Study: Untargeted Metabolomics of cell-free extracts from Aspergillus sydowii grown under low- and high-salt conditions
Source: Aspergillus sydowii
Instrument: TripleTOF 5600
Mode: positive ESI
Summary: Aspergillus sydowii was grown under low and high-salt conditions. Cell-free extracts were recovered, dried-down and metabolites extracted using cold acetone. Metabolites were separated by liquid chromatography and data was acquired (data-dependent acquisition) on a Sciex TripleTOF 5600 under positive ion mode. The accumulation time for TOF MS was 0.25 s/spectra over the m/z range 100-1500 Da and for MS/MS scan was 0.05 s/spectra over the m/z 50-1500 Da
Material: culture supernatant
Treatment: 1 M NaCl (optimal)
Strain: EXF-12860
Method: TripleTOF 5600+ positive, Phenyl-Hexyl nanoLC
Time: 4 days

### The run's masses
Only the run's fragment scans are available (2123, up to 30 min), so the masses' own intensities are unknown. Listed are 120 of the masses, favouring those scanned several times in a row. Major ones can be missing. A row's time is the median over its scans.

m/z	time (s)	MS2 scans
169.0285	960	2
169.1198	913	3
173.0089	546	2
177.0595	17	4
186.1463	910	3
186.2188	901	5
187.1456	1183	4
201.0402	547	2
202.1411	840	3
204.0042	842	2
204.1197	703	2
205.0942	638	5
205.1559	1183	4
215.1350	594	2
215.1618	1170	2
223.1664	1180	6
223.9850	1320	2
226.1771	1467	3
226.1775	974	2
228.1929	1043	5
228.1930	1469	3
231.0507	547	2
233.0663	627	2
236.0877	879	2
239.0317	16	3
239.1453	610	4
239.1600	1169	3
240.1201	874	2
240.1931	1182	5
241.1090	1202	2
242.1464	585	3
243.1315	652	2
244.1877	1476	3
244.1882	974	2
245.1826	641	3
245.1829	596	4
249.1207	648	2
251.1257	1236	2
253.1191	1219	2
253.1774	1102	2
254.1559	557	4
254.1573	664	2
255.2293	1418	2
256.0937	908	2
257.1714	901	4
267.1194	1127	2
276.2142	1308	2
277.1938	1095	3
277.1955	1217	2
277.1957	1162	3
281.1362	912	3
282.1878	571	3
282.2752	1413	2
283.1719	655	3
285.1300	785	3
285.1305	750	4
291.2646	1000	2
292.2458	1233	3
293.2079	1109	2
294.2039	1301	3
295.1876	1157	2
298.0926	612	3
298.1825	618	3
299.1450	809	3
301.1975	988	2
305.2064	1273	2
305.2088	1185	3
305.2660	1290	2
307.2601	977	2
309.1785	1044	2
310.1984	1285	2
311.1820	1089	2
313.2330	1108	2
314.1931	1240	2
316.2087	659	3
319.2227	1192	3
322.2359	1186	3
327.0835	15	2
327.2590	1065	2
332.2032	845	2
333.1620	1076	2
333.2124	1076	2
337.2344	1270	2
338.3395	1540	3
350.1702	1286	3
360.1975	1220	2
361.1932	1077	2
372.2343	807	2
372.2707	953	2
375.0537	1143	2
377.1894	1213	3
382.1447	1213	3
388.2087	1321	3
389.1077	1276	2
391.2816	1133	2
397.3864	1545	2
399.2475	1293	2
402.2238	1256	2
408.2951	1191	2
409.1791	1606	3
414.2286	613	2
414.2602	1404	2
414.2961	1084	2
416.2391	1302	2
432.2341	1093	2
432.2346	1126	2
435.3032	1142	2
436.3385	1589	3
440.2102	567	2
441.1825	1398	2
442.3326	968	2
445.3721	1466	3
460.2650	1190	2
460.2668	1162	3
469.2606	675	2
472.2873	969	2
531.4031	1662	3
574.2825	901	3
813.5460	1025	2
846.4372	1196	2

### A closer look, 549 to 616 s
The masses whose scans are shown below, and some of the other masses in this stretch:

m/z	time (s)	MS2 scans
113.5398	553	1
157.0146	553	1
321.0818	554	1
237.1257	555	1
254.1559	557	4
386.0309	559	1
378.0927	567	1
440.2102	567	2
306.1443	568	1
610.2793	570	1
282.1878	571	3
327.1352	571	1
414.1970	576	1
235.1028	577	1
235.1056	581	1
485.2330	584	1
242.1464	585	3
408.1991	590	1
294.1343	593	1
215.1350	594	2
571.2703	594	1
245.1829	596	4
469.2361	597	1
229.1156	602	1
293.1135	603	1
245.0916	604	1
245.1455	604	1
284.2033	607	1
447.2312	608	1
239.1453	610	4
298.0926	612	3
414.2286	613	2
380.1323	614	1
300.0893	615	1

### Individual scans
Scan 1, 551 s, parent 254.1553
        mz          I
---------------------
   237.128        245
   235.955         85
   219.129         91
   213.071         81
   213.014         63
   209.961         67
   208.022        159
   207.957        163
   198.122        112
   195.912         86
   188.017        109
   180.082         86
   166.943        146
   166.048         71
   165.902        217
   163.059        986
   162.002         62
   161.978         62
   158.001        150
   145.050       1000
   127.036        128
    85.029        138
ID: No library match. No formula scored well. Mass differences fit NH3 to 237.128.

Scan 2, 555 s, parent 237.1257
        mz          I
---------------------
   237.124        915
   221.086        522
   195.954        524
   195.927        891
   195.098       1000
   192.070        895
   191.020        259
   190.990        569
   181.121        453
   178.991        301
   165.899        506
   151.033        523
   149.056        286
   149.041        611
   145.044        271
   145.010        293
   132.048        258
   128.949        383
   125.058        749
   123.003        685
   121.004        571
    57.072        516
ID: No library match. No formula scored well. Mass differences fit C2H7N to 192.070. Small ions: 57.072 C4H9+.

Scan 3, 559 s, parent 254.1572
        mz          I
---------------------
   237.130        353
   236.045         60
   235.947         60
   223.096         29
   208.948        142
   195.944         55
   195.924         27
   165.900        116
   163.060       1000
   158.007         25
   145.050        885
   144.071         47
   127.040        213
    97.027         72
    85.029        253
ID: Likely formula C10H20O6 ([M+NH4]+, ion C10H24NO6+). Much of the strong signal is not assigned to this ion.

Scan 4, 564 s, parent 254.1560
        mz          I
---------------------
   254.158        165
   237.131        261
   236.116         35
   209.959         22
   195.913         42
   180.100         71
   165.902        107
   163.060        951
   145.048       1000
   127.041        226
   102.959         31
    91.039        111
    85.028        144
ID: Best ion formula, uncertain: C10H24NO6+. Much of the strong signal is not assigned to this ion.

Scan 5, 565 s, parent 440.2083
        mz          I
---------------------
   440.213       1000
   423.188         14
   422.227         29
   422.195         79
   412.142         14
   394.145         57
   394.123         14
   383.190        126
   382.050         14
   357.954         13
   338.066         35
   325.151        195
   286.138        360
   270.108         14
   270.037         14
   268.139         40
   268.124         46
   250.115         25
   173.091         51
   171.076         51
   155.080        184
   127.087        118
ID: Best ion formula, uncertain: C19H30N5O7+. A better scan would help confirm this. Confidence 0.61.
Peak assignments: m/z 127.087 C6H11N2O+ | m/z 171.076 C7H11N2O3+ | m/z 173.091 C7H13N2O3+ | m/z 250.115 C7H16N5O5+ (C12H14O2 lost) | m/z 268.124 C7H18N5O6+ (C12H12O lost) | m/z 325.151 C14H21N4O5+ (C5H9NO2 lost) | m/z 383.190 C17H27N4O6+ (C2H3NO lost) | m/z 440.213 precursor
Possible structures for C19H29N5O7 [M+H]+ (probability): 0.38 NCC(=O)N1CCCC1C(=O)N1CC(O)CC1C(=O)NCC(=O)N1CCCC1C(=O)O | 0.62 something else

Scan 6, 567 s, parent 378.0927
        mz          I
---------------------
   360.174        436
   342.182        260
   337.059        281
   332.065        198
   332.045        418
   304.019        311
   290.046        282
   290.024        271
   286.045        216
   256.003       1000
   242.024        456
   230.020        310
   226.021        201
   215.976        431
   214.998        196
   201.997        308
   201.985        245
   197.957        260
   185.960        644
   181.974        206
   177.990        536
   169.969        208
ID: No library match. Tentative formulas, best first: C17H20N3O3S2+ 0.15.

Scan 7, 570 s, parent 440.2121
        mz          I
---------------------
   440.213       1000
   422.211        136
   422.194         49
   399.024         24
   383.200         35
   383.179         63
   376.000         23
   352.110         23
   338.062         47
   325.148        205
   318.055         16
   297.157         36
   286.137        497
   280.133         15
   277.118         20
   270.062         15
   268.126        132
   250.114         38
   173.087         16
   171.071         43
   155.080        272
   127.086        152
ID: Tentatively NCC(=O)N1CCCC1C(=O)N1CC(O)CC1C(=O)NCC(=O)N1CCCC1C(=O)O or a related isomer (C19H29N5O7, [M+H]+). A better scan would help confirm this. Confidence 0.51.
Peak assignments: m/z 127.086 C6H11N2O+ | m/z 250.114 C7H16N5O5+ (C12H14O2 lost) | m/z 268.126 C7H18N5O6+ (C12H12O lost) | m/z 277.118 C14H17N2O4+ (C5H13N3O3 lost) | m/z 325.148 C14H21N4O5+ (C5H9NO2 lost) | m/z 352.110 C15H18N3O7+ (C4H12N2 lost) | m/z 383.179 C18H27N2O7+ (CH3N3 lost) | m/z 440.213 precursor
Possible structures for C19H29N5O7 [M+H]+ (probability): 0.35 NCC(=O)N1CCCC1C(=O)N1CC(O)CC1C(=O)NCC(=O)N1CCCC1C(=O)O | 0.65 something else

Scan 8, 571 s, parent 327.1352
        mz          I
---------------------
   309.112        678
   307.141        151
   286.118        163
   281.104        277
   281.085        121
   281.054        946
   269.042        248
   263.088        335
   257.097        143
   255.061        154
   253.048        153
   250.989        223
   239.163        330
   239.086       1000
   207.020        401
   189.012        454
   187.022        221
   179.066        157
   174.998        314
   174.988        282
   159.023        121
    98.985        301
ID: Best ion formula, uncertain: C18H19N2O4+. The call may need more than this one scan. Much of the strong signal is not assigned to this ion.

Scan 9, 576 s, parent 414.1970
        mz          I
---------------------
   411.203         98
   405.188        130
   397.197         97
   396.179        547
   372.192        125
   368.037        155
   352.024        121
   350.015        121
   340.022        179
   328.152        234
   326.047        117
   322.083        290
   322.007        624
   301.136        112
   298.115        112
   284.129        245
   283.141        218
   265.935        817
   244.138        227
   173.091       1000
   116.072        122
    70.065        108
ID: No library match. No formula scored well. Small ions: 116.072 C5H10NO2+, 70.065 C4H8N+.

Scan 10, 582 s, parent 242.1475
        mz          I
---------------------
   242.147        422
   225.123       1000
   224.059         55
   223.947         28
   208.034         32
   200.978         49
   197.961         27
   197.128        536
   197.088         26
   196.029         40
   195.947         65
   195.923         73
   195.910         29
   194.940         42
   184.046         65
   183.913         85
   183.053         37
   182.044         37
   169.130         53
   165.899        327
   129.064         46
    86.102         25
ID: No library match. No formula scored well. Mass differences fit NH3 to 225.123, CH3NO to 197.128.

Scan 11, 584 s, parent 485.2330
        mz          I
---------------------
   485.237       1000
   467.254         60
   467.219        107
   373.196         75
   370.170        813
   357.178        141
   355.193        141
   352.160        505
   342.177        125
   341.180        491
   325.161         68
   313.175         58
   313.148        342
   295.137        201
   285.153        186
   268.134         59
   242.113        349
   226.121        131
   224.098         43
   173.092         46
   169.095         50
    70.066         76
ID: Likely formula C20H32N6O8 ([M+H]+, ion C20H33N6O8+). Confidence 0.94. Likely class: Polypeptides.
Peak assignments: m/z 70.066 C4H8N+ | m/z 173.092 C7H13N2O3+ | m/z 224.098 C5H14N5O5+ | m/z 242.113 C10H16N3O4+ | m/z 268.134 C17H18NO2+ | m/z 342.177 C14H24N5O5+ (C6H9NO3 lost) | m/z 352.160 C15H22N5O5+ (C5H11NO3 lost) | m/z 355.193 C11H27N6O7+ (C9H6O lost) | m/z 357.178 C15H25N4O6+ (C5H8N2O2 lost) | m/z 370.170 C15H24N5O6+ (C5H9NO2 lost) | m/z 485.237 precursor
Possible structures for C20H32N6O8 [M+H]+ (probability): 0.22 CC(NC(=O)C1CCCN1C(=O)CNC(=O)C(N)CO)C(=O)NCC(=O)N1CCCC1C(=O)O (in silico) | 0.78 something else

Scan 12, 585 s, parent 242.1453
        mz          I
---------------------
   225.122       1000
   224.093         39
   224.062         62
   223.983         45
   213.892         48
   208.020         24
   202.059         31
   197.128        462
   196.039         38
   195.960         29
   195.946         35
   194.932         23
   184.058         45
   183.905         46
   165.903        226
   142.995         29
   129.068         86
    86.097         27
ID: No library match. Tentative formulas, best first: C9H21N3NaO3+ 0.11.

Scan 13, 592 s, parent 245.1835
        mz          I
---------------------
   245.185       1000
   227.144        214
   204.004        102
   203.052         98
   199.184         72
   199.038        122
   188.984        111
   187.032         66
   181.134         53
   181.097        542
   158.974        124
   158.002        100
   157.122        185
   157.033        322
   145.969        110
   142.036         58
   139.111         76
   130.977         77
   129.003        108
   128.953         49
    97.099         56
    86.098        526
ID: Likely formula C12H24N2O3 ([M+H]+, ion C12H25N2O3+).

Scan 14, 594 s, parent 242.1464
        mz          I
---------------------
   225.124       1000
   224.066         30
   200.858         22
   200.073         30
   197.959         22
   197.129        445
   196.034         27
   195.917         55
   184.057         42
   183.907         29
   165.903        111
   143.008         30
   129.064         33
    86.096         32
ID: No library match. Tentative formulas, best first: C9H21N3NaO3+ 0.22.

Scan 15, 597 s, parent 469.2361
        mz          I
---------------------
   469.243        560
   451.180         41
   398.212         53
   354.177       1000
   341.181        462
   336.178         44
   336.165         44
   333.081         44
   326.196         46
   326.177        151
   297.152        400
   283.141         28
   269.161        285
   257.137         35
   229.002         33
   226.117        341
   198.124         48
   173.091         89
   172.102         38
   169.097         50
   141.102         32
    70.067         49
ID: Likely formula C20H32N6O7 ([M+H]+, ion C20H33N6O7+). Confidence 0.87. Likely class: Polypeptides. A better scan would help confirm this.
Peak assignments: m/z 169.097 C8H13N2O2+ | m/z 198.124 C9H16N3O2+ | m/z 336.165 C15H22N5O4+ (C5H11NO3 lost) | m/z 354.177 C15H24N5O5+ (C5H9NO2 lost) | m/z 469.243 precursor
Possible structures for C20H32N6O7 [M+H]+ (probability): 0.17 CC(N)C(=O)NCC(=O)N1CCCC1C(=O)NC(C)C(=O)NCC(=O)N1CCCC1C(=O)O (in silico) | 0.83 something else

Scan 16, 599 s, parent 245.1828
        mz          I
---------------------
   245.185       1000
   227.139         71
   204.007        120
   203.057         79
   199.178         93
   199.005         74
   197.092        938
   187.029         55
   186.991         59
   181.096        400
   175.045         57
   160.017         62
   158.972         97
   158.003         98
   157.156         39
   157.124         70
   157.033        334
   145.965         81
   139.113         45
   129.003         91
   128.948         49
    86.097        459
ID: Composition C12H25N2O3+; not identified further. A better scan would help confirm this.

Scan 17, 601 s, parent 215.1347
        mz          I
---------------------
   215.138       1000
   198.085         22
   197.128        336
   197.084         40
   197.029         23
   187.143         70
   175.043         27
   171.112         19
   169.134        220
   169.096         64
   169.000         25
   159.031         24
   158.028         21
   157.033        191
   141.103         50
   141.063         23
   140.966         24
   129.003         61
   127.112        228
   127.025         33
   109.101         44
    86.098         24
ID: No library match. No formula scored well. Small ions: 86.098 C5H12N+.

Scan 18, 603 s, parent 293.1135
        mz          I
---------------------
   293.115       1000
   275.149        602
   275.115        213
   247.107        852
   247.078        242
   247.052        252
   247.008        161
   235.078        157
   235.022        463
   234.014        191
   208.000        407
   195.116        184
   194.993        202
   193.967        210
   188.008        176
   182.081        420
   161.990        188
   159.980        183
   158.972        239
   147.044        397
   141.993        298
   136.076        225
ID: Best ion formula, uncertain: C14H17N2O5+.

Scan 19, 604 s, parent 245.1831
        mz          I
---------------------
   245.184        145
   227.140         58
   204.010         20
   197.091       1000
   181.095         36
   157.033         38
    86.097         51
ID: Best ion formula, uncertain: C12H25N2O3+. A better scan would help confirm this. Much of the strong signal is not assigned to this ion.

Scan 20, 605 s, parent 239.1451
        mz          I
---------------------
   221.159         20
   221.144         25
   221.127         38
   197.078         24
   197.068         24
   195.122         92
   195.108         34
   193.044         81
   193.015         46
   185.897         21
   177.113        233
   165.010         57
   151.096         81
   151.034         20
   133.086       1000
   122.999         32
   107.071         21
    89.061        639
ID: [M+H]+ of C10H22O6, probably pentaethylene glycol, OCCOCCOCCOCCOCCO. Confidence 0.87.
Peak assignments: m/z 89.061 C4H9O2+ (*CCOCCO) | m/z 133.086 C6H13O3+ (*CCOCCOCCO) | m/z 151.096 C6H15O4+ (*OCCOCCOCCO) | m/z 177.113 C8H17O4+ (*CCOCCOCCOCCO) | m/z 195.122 C8H19O5+ (C2H4O lost)
Possible structures for C10H22O6 [M+H]+ (probability): 0.87 pentaethylene glycol, OCCOCCOCCOCCOCCO | 0.13 something else

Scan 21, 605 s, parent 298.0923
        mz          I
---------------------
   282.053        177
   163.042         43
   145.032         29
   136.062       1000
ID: Tentatively 5'-methylthioadenosine, CSCC1OC(n2cnc3c(N)ncnc32)C(O)C1O or a related isomer (C11H15N5O3S, [M+H]+). Confidence 0.66.
Peak assignments: m/z 136.062 C5H6N5+ (C6H10O3S lost) | m/z 163.042 C6H11O3S+ (C5H5N5 lost)
Possible structures for C11H15N5O3S [M+H]+ (probability): 0.34 5'-methylthioadenosine, CSCC1OC(n2cnc3c(N)ncnc32)C(O)C1O | 0.07 CC1(n2cnc3c(N)ncnc32)OC(CO)C(O)C1S | 0.04 CSC1C(CO)OC(n2cnc3c(N)ncnc32)C1O | 0.55 something else

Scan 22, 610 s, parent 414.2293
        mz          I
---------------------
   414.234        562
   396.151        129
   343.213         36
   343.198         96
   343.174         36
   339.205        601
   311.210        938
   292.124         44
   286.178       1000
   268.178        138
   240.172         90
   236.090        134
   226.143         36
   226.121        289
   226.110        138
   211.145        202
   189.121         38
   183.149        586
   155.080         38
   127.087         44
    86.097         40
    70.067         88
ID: Likely formula C18H31N5O6 ([M+H]+, ion C18H32N5O6+). Confidence 0.95. Likely class: Polypeptides.
Peak assignments: m/z 86.097 C5H12N+ | m/z 127.087 C6H11N2O+ | m/z 183.149 C10H19N2O+ | m/z 211.145 C11H19N2O2+ | m/z 268.178 C12H22N5O2+ (C6H10O4 lost) | m/z 286.178 C13H24N3O4+ (C5H8N2O2 lost) | m/z 292.124 C9H18N5O6+ (C9H14 lost) | m/z 311.210 C15H27N4O3+ (C3H5NO3 lost) | m/z 339.205 C16H27N4O4+ (C2H5NO2 lost) | m/z 343.198 C15H27N4O5+ (C3H5NO lost) | m/z 414.234 precursor

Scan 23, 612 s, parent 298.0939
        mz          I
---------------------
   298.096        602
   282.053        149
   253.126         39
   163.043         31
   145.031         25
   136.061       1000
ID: Tentatively 5'-methylthioadenosine, CSCC1OC(n2cnc3c(N)ncnc32)C(O)C1O or a related isomer (C11H15N5O3S, [M+H]+). Confidence 0.66.
Peak assignments: m/z 136.061 C5H6N5+ (C6H10O3S lost) | m/z 298.096 precursor
Possible structures for C11H15N5O3S [M+H]+ (probability): 0.34 5'-methylthioadenosine, CSCC1OC(n2cnc3c(N)ncnc32)C(O)C1O | 0.07 CC1(n2cnc3c(N)ncnc32)OC(CO)C(O)C1S | 0.04 CSC1C(CO)OC(n2cnc3c(N)ncnc32)C1O | 0.55 something else

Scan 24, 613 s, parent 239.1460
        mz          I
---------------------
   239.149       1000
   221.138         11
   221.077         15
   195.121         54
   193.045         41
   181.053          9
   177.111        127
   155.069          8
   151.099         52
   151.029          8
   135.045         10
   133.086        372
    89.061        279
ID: [M+H]+ of C10H22O6, probably pentaethylene glycol, OCCOCCOCCOCCOCCO. Confidence 0.88. Likely class: Organooxygen compounds.
Peak assignments: m/z 89.061 C4H9O2+ (*CCOCCO) | m/z 133.086 C6H13O3+ (*CCOCCOCCO) | m/z 177.111 C8H17O4+ (*CCOCCOCCOCCO) | m/z 195.121 C8H19O5+ (C2H4O lost) | m/z 239.149 precursor
Possible structures for C10H22O6 [M+H]+ (probability): 0.88 pentaethylene glycol, OCCOCCOCCOCCOCCO | 0.12 something else

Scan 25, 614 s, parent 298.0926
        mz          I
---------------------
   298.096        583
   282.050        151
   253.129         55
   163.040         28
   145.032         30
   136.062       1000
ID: Likely formula C11H15N5O3S ([M+H]+, ion C11H16N5O3S+). Confidence 0.75.
Peak assignments: m/z 136.062 C5H6N5+ (C6H10O3S lost) | m/z 298.096 precursor

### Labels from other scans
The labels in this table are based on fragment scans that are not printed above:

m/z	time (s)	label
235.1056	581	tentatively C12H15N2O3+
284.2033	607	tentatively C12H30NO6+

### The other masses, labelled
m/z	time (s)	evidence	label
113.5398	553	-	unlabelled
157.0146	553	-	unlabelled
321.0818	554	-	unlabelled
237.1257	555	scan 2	unlabelled
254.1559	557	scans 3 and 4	probably C10H20O6 [M+NH4]+ (the spectrum may be mixed)
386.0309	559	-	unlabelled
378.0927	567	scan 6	unlabelled
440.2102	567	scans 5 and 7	tentatively NCC(=O)N1CCCC1C(=O)N1CC(O)CC1C(=O)NCC(=O)N1CCCC1C(=O)O or an isomer, C19H29N5O7 [M+H]+
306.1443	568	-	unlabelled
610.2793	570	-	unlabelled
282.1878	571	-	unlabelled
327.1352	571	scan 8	tentatively C18H19N2O4+ (the spectrum may be mixed)
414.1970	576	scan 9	unlabelled
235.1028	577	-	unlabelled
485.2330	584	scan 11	probably C20H32N6O8 [M+H]+
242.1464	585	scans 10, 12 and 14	unlabelled
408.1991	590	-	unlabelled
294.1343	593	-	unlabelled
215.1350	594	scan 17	unlabelled
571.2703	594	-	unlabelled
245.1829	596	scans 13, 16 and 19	probably C12H24N2O3 [M+H]+
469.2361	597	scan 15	probably C20H32N6O7 [M+H]+
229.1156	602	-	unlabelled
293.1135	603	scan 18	tentatively C14H17N2O5+
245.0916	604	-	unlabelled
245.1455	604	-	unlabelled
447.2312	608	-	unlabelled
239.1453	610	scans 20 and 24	likely pentaethylene glycol, C10H22O6 [M+H]+, usually a lab contaminant
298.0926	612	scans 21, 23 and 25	tentatively 5'-methylthioadenosine or an isomer, C11H15N5O3S [M+H]+
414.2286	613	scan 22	probably C18H31N5O6 [M+H]+
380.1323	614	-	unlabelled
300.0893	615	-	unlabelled